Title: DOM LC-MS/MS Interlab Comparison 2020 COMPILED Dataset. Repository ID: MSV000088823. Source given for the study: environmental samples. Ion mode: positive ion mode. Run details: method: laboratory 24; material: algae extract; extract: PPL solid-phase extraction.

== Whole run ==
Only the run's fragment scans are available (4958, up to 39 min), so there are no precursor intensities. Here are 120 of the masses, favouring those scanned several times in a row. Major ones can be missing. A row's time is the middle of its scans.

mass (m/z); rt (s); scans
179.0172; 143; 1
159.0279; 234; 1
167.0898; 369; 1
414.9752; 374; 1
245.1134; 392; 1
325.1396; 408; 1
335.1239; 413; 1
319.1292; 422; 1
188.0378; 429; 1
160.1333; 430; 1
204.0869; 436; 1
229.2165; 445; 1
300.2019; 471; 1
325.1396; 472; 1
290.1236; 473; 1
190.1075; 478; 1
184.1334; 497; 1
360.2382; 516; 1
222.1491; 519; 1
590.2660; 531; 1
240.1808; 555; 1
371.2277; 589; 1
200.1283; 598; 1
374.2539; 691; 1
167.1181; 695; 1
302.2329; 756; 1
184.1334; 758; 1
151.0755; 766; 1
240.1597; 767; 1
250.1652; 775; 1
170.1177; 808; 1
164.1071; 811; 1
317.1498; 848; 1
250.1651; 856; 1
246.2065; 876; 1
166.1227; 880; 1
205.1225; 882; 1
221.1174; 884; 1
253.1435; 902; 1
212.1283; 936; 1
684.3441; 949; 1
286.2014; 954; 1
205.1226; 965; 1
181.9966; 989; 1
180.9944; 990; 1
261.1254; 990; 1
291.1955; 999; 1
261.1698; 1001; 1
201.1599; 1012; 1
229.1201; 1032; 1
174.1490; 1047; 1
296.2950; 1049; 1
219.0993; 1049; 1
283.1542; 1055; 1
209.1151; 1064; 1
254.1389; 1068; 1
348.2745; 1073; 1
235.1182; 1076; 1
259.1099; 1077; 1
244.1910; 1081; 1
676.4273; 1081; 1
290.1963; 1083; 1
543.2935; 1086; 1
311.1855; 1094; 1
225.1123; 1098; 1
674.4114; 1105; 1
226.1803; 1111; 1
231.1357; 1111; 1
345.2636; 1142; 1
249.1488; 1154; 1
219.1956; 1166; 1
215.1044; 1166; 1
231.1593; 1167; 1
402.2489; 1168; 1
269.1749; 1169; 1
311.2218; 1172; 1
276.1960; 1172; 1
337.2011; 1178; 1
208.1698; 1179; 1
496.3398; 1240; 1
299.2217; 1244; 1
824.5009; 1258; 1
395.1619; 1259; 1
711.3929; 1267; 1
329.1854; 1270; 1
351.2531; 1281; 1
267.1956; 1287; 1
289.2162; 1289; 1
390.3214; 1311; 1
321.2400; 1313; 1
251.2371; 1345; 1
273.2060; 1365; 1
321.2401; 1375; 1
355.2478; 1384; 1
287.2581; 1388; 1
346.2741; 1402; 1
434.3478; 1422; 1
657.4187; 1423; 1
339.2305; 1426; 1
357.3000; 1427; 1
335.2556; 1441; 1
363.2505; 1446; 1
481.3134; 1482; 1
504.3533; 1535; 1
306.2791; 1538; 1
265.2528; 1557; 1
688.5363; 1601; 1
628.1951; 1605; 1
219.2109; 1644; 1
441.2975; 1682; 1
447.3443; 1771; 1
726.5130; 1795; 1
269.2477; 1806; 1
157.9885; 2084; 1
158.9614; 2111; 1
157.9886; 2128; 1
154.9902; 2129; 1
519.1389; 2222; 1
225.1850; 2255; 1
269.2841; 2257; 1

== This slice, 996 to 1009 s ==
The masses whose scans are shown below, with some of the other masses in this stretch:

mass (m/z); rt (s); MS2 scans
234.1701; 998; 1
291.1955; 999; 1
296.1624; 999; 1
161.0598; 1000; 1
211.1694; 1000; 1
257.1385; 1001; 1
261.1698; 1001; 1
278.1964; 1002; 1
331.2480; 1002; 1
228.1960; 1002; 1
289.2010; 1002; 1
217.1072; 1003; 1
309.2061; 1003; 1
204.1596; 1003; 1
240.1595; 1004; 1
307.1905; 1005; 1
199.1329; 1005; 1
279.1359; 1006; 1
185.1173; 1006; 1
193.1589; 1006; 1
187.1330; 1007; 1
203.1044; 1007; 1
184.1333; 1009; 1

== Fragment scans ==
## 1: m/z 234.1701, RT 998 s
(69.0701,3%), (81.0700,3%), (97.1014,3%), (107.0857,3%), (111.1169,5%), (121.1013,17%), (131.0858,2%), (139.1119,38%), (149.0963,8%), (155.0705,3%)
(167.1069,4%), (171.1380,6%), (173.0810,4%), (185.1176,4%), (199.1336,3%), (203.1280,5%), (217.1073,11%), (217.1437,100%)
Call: Ion formula C11H24NO4+; adduct and structure open. Estimated probability 1.00.
Peaks:
217.1437 C11H21O4+ loss of NH3
203.1280 C10H19O4+ loss of CH5N
171.1380 C10H19O2+ loss of CH5NO2
149.0963 C10H13O+
139.1119 C9H15O+
111.1169 C8H15+ loss of C3H9NO4

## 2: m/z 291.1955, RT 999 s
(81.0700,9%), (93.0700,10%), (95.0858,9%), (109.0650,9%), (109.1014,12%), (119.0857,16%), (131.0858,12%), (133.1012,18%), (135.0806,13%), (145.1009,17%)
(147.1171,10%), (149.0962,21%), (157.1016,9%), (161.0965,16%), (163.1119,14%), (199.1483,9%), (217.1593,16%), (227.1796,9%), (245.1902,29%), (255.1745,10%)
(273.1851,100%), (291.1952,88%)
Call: Ion formula C18H27O3+; adduct and structure open. Estimated probability 1.00.
Peaks:
291.1952 C18H27O3+ precursor
273.1851 C18H25O2+ loss of H2O
255.1745 C18H23O+ loss of 2 H2O
245.1902 C17H25O+ loss of CH2O2
227.1796 C17H23+ loss of CH2O2 + H2O
217.1593 C15H21O+ loss of C3H6O2
199.1483 C15H19+ loss of C3H8O3
163.1119 C11H15O+ loss of C7H12O2
161.0965 C11H13O+ loss of C7H14O2
157.1016 C12H13+ loss of C6H14O3
149.0962 C10H13O+ loss of C8H14O2
147.1171 C11H15+ loss of C7H12O3
145.1009 C11H13+ loss of C7H14O3
135.0806 C9H11O+ loss of C9H16O2
133.1012 C10H13+ loss of C8H14O3
131.0858 C10H11+ loss of C8H16O3
119.0857 C9H11+ loss of C9H16O3
109.1014 C8H13+ loss of C10H14O3
109.0650 C7H9O+ loss of C11H18O2
95.0858 C7H11+ loss of C11H16O3
93.0700 C7H9+ loss of C11H18O3
81.0700 C6H9+

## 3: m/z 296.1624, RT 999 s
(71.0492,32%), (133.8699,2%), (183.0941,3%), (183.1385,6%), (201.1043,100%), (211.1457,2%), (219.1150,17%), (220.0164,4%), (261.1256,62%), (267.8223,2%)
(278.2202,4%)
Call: Tentative composition C14H27KNO3+. Another ion of the same compound would help confirm this. Estimated probability 0.68.
Peaks:
261.1256 C14H22KO2+ loss of H2O + NH3
219.1150 C12H20KO+ loss of C2H7NO2
201.1043 C12H18K+
183.1385 C11H19O2+ loss of C3H8KNO
71.0492 C4H7O+

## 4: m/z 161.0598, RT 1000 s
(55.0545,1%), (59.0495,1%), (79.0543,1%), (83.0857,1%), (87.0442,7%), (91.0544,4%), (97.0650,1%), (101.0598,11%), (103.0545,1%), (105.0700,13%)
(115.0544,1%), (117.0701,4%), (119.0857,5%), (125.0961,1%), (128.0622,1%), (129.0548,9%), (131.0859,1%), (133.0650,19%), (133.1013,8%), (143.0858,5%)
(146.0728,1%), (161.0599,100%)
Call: Ion formula C10H9O2+; adduct and structure open.

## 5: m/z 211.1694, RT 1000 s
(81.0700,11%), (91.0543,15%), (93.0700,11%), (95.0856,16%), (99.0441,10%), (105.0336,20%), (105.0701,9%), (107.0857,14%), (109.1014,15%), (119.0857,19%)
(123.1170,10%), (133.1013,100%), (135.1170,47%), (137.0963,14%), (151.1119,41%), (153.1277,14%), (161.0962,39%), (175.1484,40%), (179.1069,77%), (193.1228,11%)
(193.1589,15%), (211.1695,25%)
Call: Ion formula C13H23O2+; adduct and structure open. Estimated probability 1.00.
Peaks:
211.1695 C13H23O2+ precursor
193.1589 C13H21O+ loss of H2O
175.1484 C13H19+ loss of 2 H2O
153.1277 C10H17O+ loss of C3H6O
151.1119 C10H15O+ loss of C3H8O
137.0963 C9H13O+ loss of C4H10O
135.1170 C10H15+ loss of C3H8O2
133.1013 C10H13+
123.1170 C9H15+ loss of C4H8O2
109.1014 C8H13+ loss of C5H10O2
107.0857 C8H11+ loss of C5H12O2
105.0701 C8H9+
99.0441 C5H7O2+ loss of C8H16
95.0856 C7H11+ loss of C6H12O2
93.0700 C7H9+ loss of C6H14O2
91.0543 C7H7+
81.0700 C6H9+ loss of C7H14O2

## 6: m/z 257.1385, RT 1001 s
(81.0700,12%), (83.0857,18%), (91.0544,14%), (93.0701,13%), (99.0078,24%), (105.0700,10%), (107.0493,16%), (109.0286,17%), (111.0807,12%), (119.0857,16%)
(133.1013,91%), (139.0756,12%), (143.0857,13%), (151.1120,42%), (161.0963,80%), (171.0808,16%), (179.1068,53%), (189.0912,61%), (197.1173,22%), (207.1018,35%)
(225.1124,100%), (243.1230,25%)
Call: Ion formula C13H21O5+; adduct and structure open. Estimated probability 1.00.
Peaks:
243.1230 C12H19O5+ loss of CH2
225.1124 C12H17O4+ loss of CH4O
207.1018 C12H15O3+
197.1173 C11H17O3+ loss of C2H4O2
189.0912 C12H13O2+
179.1068 C11H15O2+ loss of C2H6O3
171.0808 C12H11O+
161.0963 C11H13O+
151.1120 C10H15O+ loss of C3H6O4
143.0857 C11H11+
139.0756 C8H11O2+ loss of C5H10O3
133.1013 C10H13+ loss of C3H8O5
119.0857 C9H11+ loss of C4H10O5
111.0807 C7H11O+ loss of C6H10O4
109.0286 C6H5O2+ loss of C7H16O3
107.0493 C7H7O+ loss of C6H14O4
105.0700 C8H9+ loss of C5H12O5
99.0078 C4H3O3+ loss of C9H18O2
93.0701 C7H9+ loss of C6H12O5
91.0544 C7H7+ loss of C6H14O5
83.0857 C6H11+ loss of C7H10O5
81.0700 C6H9+ loss of C7H12O5

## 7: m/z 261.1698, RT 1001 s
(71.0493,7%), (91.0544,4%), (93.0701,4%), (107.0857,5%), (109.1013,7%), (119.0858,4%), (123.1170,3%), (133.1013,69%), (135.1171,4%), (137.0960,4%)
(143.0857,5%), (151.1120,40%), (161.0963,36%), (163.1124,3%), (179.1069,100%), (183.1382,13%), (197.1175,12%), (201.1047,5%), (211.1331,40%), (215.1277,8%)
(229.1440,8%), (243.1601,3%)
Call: C13H25O5+; most likely C13H24O5 as [M+H]+. No structure assigned. Estimated probability 0.99.
Peaks:
229.1440 C12H21O4+ loss of CH4O
215.1277 C11H19O4+ loss of C2H6O
211.1331 C12H19O3+
197.1175 C11H17O3+
183.1382 C11H19O2+ loss of C2H6O3
179.1069 C11H15O2+
161.0963 C11H13O+
151.1120 C10H15O+
143.0857 C11H11+
137.0960 C9H13O+
135.1171 C10H15+
133.1013 C10H13+
119.0858 C9H11+
109.1013 C8H13+ loss of C5H12O5
107.0857 C8H11+
91.0544 C7H7+
71.0493 C4H7O+ loss of C9H18O4

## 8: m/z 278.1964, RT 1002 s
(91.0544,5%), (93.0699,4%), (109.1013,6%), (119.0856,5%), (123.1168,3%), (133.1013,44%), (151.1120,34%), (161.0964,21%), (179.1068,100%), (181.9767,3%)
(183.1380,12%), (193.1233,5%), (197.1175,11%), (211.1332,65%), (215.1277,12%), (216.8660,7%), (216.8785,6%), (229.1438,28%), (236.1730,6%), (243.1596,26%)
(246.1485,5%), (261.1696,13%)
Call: Comes out with scan 7, and together they fit one molecule, C13H24O5, as [M+H]+ there and [M+NH4]+ here. The ion is then C13H28NO5+.
Peaks:
261.1696 C13H25O5+ loss of NH3
243.1596 C13H23O4+ loss of H2O + NH3
229.1438 C12H21O4+
215.1277 C11H19O4+
211.1332 C12H19O3+
197.1175 C11H17O3+
193.1233 C12H17O2+
183.1380 C11H19O2+
179.1068 C11H15O2+
161.0964 C11H13O+
151.1120 C10H15O+
133.1013 C10H13+
119.0856 C9H11+
109.1013 C8H13+
91.0544 C7H7+

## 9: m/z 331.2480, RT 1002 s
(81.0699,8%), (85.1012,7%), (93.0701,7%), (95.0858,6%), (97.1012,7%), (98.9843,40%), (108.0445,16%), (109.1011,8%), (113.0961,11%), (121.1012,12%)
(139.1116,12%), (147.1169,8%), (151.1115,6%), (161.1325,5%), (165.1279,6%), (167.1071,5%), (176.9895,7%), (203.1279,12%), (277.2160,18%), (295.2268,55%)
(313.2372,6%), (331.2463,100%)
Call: Precursor loses H2O to 313.2372, 2 H2O to 295.2268, 3 H2O to 277.2160. By mass alone: 139.1116 C9H15O+, 113.0961 C7H13O+, 109.1011 C8H13+, 108.0445 C6H6NO+, 97.1012 C7H13+, 95.0858 C7H11+, 93.0701 C7H9+, 85.1012 C6H13+, 81.0699 C6H9+.

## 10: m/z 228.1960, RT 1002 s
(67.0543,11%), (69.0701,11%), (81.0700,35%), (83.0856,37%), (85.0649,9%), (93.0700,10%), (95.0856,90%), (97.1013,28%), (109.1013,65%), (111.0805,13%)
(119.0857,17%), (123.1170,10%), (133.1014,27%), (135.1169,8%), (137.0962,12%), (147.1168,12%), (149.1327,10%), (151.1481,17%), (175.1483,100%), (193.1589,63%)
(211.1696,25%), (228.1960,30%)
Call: Ion formula C13H26NO2+; adduct and structure open. Estimated probability 1.00. Likely class: Fatty Acyls.
Peaks:
228.1960 C13H26NO2+ precursor
211.1696 C13H23O2+ loss of NH3
193.1589 C13H21O+ loss of H2O + NH3
175.1483 C13H19+ loss of 2 H2O + NH3
151.1481 C11H19+ loss of C2H7NO2
149.1327 C11H17+
147.1168 C11H15+
135.1169 C10H15+
133.1014 C10H13+
123.1170 C9H15+ loss of C4H11NO2
119.0857 C9H11+
111.0805 C7H11O+ loss of C6H15NO
109.1013 C8H13+ loss of C5H13NO2
97.1013 C7H13+ loss of C6H13NO2
95.0856 C7H11+ loss of C6H15NO2
93.0700 C7H9+
85.0649 C5H9O+ loss of C8H17NO
83.0856 C6H11+ loss of C7H15NO2
81.0700 C6H9+ loss of C7H17NO2
69.0701 C5H9+ loss of C8H17NO2
67.0543 C5H7+ loss of C8H19NO2

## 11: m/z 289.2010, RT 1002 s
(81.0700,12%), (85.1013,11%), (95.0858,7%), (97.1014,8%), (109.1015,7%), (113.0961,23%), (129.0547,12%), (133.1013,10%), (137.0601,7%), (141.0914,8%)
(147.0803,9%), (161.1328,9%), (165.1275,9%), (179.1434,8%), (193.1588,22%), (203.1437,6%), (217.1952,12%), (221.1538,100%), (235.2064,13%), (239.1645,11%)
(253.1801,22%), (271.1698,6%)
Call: C15H29O5+; most likely C15H28O5 as [M+H]+. No structure assigned. Estimated probability 0.95.
Peaks:
253.1801 C15H25O3+ loss of 2 H2O
239.1645 C14H23O3+
221.1538 C14H21O2+
203.1437 C14H19O+
193.1588 C13H21O+
179.1434 C12H19O+
161.1328 C12H17+
147.0803 C10H11O+
141.0914 C8H13O2+ loss of C7H16O3
137.0601 C8H9O2+
133.1013 C10H13+
129.0547 C6H9O3+ loss of C9H20O2
113.0961 C7H13O+ loss of C8H16O4
109.1015 C8H13+ loss of C7H16O5
97.1014 C7H13+ loss of C8H16O5
95.0858 C7H11+ loss of C8H18O5
85.1013 C6H13+
81.0700 C6H9+

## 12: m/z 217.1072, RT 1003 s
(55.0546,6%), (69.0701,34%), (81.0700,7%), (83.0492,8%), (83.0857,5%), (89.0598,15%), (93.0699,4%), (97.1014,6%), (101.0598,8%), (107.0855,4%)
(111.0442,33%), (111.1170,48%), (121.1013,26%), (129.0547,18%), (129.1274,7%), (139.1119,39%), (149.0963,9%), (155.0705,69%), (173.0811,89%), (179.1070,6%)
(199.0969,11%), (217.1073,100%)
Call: Ion formula C10H17O5+; adduct and structure open. Estimated probability 0.93.
Peaks:
217.1073 C10H17O5+ precursor
199.0969 C10H15O4+ loss of H2O
173.0811 C8H13O4+ loss of C2H4O
155.0705 C8H11O3+ loss of C2H6O2
139.1119 C9H15O+ loss of CH2O4
129.1274 C8H17O+ loss of C2O4
129.0547 C6H9O3+ loss of C4H8O2
111.1170 C8H15+ loss of C2H2O5
111.0442 C6H7O2+ loss of C4H10O3
107.0855 C8H11+ loss of C2H6O5
101.0598 C5H9O2+ loss of C5H8O3
97.1014 C7H13+ loss of C3H4O5
93.0699 C7H9+ loss of C3H8O5
89.0598 C4H9O2+ loss of C6H8O3
83.0857 C6H11+ loss of C4H6O5
83.0492 C5H7O+ loss of C5H10O4
81.0700 C6H9+ loss of C4H8O5
69.0701 C5H9+ loss of C5H8O5
55.0546 C4H7+ loss of C6H10O5

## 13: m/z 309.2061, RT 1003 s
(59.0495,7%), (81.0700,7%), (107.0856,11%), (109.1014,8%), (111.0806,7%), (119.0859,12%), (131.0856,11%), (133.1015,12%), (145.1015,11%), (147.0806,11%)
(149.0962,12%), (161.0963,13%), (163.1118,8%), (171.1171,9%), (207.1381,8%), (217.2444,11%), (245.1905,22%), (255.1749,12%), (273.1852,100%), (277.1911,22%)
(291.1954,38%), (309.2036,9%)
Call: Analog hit: FA 18:2;O3 | [M+H-H2O]+ | delta -2.0157 | -H2. That gives C18H29O4+. Treat the relationship as a lead only.
Peaks:
309.2036 C18H29O4+ precursor
291.1954 C18H27O3+ loss of H2O
273.1852 C18H25O2+ loss of 2 H2O
255.1749 C18H23O+ loss of 3 H2O
163.1118 C11H15O+ loss of C7H14O3
161.0963 C11H13O+ loss of C7H16O3
149.0962 C10H13O+ loss of C8H16O3
147.0806 C10H11O+ loss of C8H18O3
145.1015 C11H13+ loss of C7H16O4
133.1015 C10H13+ loss of C8H16O4
131.0856 C10H11+ loss of C8H18O4
119.0859 C9H11+ loss of C9H18O4
111.0806 C7H11O+ loss of C11H18O3
109.1014 C8H13+
107.0856 C8H11+
81.0700 C6H9+

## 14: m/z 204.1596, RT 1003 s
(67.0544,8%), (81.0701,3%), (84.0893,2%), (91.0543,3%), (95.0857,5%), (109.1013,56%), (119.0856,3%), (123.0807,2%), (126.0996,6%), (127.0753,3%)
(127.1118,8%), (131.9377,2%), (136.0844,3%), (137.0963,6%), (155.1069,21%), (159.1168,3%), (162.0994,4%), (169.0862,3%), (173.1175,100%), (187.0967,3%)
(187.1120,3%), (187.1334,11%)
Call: Ion formula C10H22NO3+; adduct and structure open. Estimated probability 1.00.
Peaks:
187.1334 C10H19O3+ loss of NH3
173.1175 C9H17O3+ loss of CH5N
155.1069 C9H15O2+
137.0963 C9H13O+
127.1118 C8H15O+ loss of C2H7NO2
109.1013 C8H13+
95.0857 C7H11+
67.0544 C5H7+

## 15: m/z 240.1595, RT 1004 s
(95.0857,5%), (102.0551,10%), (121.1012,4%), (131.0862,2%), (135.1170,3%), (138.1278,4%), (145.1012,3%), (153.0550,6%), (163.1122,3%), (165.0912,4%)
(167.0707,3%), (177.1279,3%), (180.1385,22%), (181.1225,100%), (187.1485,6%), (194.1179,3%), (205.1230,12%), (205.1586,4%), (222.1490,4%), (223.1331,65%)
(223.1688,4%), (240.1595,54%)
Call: Ion formula C13H22NO3+; adduct and structure open. Estimated probability 0.99.
Peaks:
240.1595 C13H22NO3+ precursor
223.1331 C13H19O3+ loss of NH3
205.1230 C13H17O2+ loss of H2O + NH3
181.1225 C11H17O2+ loss of C2H5NO
180.1385 C11H18NO+ loss of C2H4O2
165.0912 C10H13O2+ loss of C3H9NO
153.0550 C8H9O3+ loss of C5H13N
138.1278 C9H16N+ loss of C4H6O3
102.0551 C4H8NO2+ loss of C9H14O
95.0857 C7H11+ loss of C6H11NO3

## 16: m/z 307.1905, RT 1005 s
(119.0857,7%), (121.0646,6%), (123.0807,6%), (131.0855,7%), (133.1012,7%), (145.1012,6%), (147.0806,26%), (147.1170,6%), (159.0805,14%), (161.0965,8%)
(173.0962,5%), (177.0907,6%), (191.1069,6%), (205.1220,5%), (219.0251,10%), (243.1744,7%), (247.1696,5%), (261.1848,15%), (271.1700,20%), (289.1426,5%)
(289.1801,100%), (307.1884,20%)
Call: Ion formula C18H27O4+; adduct and structure open. Estimated probability 1.00.
Peaks:
307.1884 C18H27O4+ precursor
289.1801 C18H25O3+ loss of H2O
271.1700 C18H23O2+ loss of 2 H2O
261.1848 C17H25O2+ loss of CH2O2
247.1696 C16H23O2+ loss of C2H4O2
243.1744 C17H23O+ loss of CH2O2 + H2O
205.1220 C13H17O2+ loss of C5H10O2
191.1069 C12H15O2+ loss of C6H12O2
177.0907 C11H13O2+ loss of C7H14O2
173.0962 C12H13O+ loss of C6H14O3
161.0965 C11H13O+ loss of C7H14O3
159.0805 C11H11O+ loss of C7H16O3
147.1170 C11H15+ loss of C7H12O4
147.0806 C10H11O+ loss of C8H16O3
145.1012 C11H13+ loss of C7H14O4
133.1012 C10H13+ loss of C8H14O4
131.0855 C10H11+ loss of C8H16O4
123.0807 C8H11O+ loss of C10H16O3
121.0646 C8H9O+ loss of C10H18O3
119.0857 C9H11+ loss of C9H16O4

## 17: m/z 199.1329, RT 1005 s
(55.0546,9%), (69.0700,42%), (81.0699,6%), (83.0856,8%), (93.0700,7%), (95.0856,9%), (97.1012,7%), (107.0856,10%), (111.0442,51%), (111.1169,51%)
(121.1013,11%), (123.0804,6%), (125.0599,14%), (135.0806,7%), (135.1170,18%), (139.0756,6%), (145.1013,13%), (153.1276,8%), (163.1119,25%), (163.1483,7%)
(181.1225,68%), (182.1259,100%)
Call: C11H19O3+; most likely C11H18O3 as [M+H]+. No structure assigned. Estimated probability 0.94.
Peaks:
181.1225 C11H17O2+ loss of H2O
163.1119 C11H15O+ loss of 2 H2O
153.1276 C10H17O+ loss of CH2O2
145.1013 C11H13+ loss of 3 H2O
139.0756 C8H11O2+ loss of C3H8O
135.1170 C10H15+ loss of CH2O2 + H2O
135.0806 C9H11O+
125.0599 C7H9O2+ loss of C4H10O
123.0804 C8H11O+ loss of C3H8O2
111.1169 C8H15+ loss of C3H4O3
111.0442 C6H7O2+ loss of C5H12O
107.0856 C8H11+ loss of C3H8O3
97.1012 C7H13+ loss of C4H6O3
95.0856 C7H11+ loss of C4H8O3
93.0700 C7H9+ loss of C4H10O3
83.0856 C6H11+ loss of C5H8O3
81.0699 C6H9+ loss of C5H10O3
69.0700 C5H9+ loss of C6H10O3
55.0546 C4H7+ loss of C7H12O3

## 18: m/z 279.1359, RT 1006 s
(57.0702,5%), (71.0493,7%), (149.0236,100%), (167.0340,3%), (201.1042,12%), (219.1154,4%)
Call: Candidate ion formulas, none certain: C12H24O5P+ 0.84; C13H24ClO4+ 0.10. If right, neutral C12H23O5P, [M+H]+. If C12H24O5P+: fragment formulas: 71.0493 C4H7O+, 57.0702 C4H9+.

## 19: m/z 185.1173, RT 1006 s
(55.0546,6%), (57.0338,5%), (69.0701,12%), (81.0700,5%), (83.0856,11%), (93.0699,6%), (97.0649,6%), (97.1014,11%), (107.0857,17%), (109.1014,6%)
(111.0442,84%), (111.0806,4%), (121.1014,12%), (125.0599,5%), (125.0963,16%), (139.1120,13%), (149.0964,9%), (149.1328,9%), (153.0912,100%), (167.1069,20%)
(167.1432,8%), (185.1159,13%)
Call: Ion formula C10H17O3+; adduct and structure open. Estimated probability 1.00.
Peaks:
185.1159 C10H17O3+ precursor
167.1069 C10H15O2+ loss of H2O
153.0912 C9H13O2+ loss of CH4O
149.0964 C10H13O+ loss of 2 H2O
139.1120 C9H15O+ loss of CH2O2
125.0963 C8H13O+ loss of C2H4O2
125.0599 C7H9O2+ loss of C3H8O
111.0806 C7H11O+ loss of C3H6O2
111.0442 C6H7O2+ loss of C4H10O
109.1014 C8H13+ loss of C2H4O3
107.0857 C8H11+ loss of C2H6O3
97.1014 C7H13+ loss of C3H4O3
97.0649 C6H9O+ loss of C4H8O2
93.0699 C7H9+ loss of C3H8O3
83.0856 C6H11+ loss of C4H6O3
81.0700 C6H9+ loss of C4H8O3
69.0701 C5H9+ loss of C5H8O3
57.0338 C3H5O+ loss of C7H12O2
55.0546 C4H7+ loss of C6H10O3

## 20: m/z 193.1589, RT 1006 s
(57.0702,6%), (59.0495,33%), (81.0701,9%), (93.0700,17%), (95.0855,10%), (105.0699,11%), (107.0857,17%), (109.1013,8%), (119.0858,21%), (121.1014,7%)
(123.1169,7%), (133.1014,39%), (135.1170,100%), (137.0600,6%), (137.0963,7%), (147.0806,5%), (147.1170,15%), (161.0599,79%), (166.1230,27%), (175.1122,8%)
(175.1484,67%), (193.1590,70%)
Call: Ion formula C13H21O+; adduct and structure open. May be an in-source fragment. Estimated probability 1.00.
Peaks:
193.1590 C13H21O+ precursor
175.1484 C13H19+ loss of H2O
147.1170 C11H15+ loss of C2H6O
137.0963 C9H13O+ loss of C4H8
135.1170 C10H15+ loss of C3H6O
133.1014 C10H13+ loss of C3H8O
123.1169 C9H15+ loss of C4H6O
119.0858 C9H11+ loss of C4H10O
109.1013 C8H13+ loss of C5H8O
107.0857 C8H11+ loss of C5H10O
105.0699 C8H9+ loss of C5H12O
95.0855 C7H11+ loss of C6H10O
93.0700 C7H9+ loss of C6H12O
81.0701 C6H9+ loss of C7H12O
59.0495 C3H7O+ loss of C10H14
57.0702 C4H9+ loss of C9H12O

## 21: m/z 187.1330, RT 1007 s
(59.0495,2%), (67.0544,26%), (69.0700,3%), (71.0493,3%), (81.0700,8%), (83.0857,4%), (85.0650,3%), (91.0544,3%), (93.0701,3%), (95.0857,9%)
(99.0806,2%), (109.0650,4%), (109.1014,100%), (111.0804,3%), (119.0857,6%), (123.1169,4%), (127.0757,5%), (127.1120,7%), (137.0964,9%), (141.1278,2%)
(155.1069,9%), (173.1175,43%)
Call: Ion formula C10H19O3+; adduct and structure open. Estimated probability 1.00.
Peaks:
173.1175 C9H17O3+ loss of CH2
155.1069 C9H15O2+ loss of CH4O
137.0964 C9H13O+
127.1120 C8H15O+ loss of C2H4O2
127.0757 C7H11O2+ loss of C3H8O
119.0857 C9H11+
109.1014 C8H13+ loss of C2H6O3
95.0857 C7H11+ loss of C3H8O3
83.0857 C6H11+ loss of C4H8O3
81.0700 C6H9+ loss of C4H10O3
67.0544 C5H7+ loss of C5H12O3

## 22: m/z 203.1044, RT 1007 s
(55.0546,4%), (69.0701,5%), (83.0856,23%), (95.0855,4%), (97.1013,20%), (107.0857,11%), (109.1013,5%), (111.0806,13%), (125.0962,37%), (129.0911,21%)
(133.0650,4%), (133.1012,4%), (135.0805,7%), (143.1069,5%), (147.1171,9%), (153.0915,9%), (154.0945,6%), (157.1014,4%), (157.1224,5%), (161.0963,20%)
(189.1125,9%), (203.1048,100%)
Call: Tentative composition C11H16NaO2+. Another ion of the same compound would help confirm this. Estimated probability 0.73.
Peaks:
203.1048 C11H16NaO2+ precursor
161.0963 C11H13O+
153.0915 C9H13O2+ loss of C2H3Na
143.1069 C8H15O2+ loss of C3HNa
135.0805 C9H11O+ loss of C2H5NaO
133.1012 C10H13+ loss of CH3NaO2
133.0650 C9H9O+
129.0911 C7H13O2+ loss of C4H3Na
125.0962 C8H13O+ loss of C3H3NaO
111.0806 C7H11O+ loss of C4H5NaO
109.1013 C8H13+ loss of C3H3NaO2
107.0857 C8H11+ loss of C3H5NaO2
97.1013 C7H13+ loss of C4H3NaO2
95.0855 C7H11+ loss of C4H5NaO2
83.0856 C6H11+ loss of C5H5NaO2
69.0701 C5H9+ loss of C6H7NaO2
55.0546 C4H7+ loss of C7H9NaO2

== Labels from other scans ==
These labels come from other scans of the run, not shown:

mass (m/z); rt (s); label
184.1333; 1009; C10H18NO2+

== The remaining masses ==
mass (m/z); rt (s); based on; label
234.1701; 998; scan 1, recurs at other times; C11H24NO4+ (perhaps background, or a peak's tail)
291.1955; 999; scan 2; C18H27O3+
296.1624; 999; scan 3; tentatively C14H27KNO3+
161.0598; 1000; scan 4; probably C10H9O2+
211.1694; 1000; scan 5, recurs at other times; C13H23O2+ (perhaps background, or a peak's tail)
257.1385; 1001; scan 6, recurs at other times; C13H21O5+ (perhaps background, or a peak's tail)
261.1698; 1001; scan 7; probably C13H24O5 [M+H]+
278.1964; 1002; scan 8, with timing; probably [M+NH4]+ of the molecule that gives 261.1698 (C13H24O5)
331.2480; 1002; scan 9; unassigned
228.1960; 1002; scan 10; C13H26NO2+
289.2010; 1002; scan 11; probably C15H28O5 [M+H]+
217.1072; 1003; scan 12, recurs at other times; C10H17O5+ (perhaps background, or a peak's tail)
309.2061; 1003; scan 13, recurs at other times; C18H29O4+ (perhaps background, or a peak's tail)
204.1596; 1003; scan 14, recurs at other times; C10H22NO3+ (perhaps background, or a peak's tail)
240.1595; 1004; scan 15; C13H22NO3+
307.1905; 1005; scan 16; C18H27O4+
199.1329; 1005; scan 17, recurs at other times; probably C11H18O3 [M+H]+ (perhaps background, or a peak's tail)
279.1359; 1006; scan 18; unassigned
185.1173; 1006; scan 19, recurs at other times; C10H17O3+ (perhaps background, or a peak's tail)
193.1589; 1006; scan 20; C13H21O+
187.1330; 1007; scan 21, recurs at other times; C10H19O3+ (perhaps background, or a peak's tail)
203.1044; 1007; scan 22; tentatively C11H16NaO2+

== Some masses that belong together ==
- At 1001 s, 2 masses probably come from one molecule, C13H24O5: 261.1698 [M+H]+ and 278.1964 [M+NH4]+.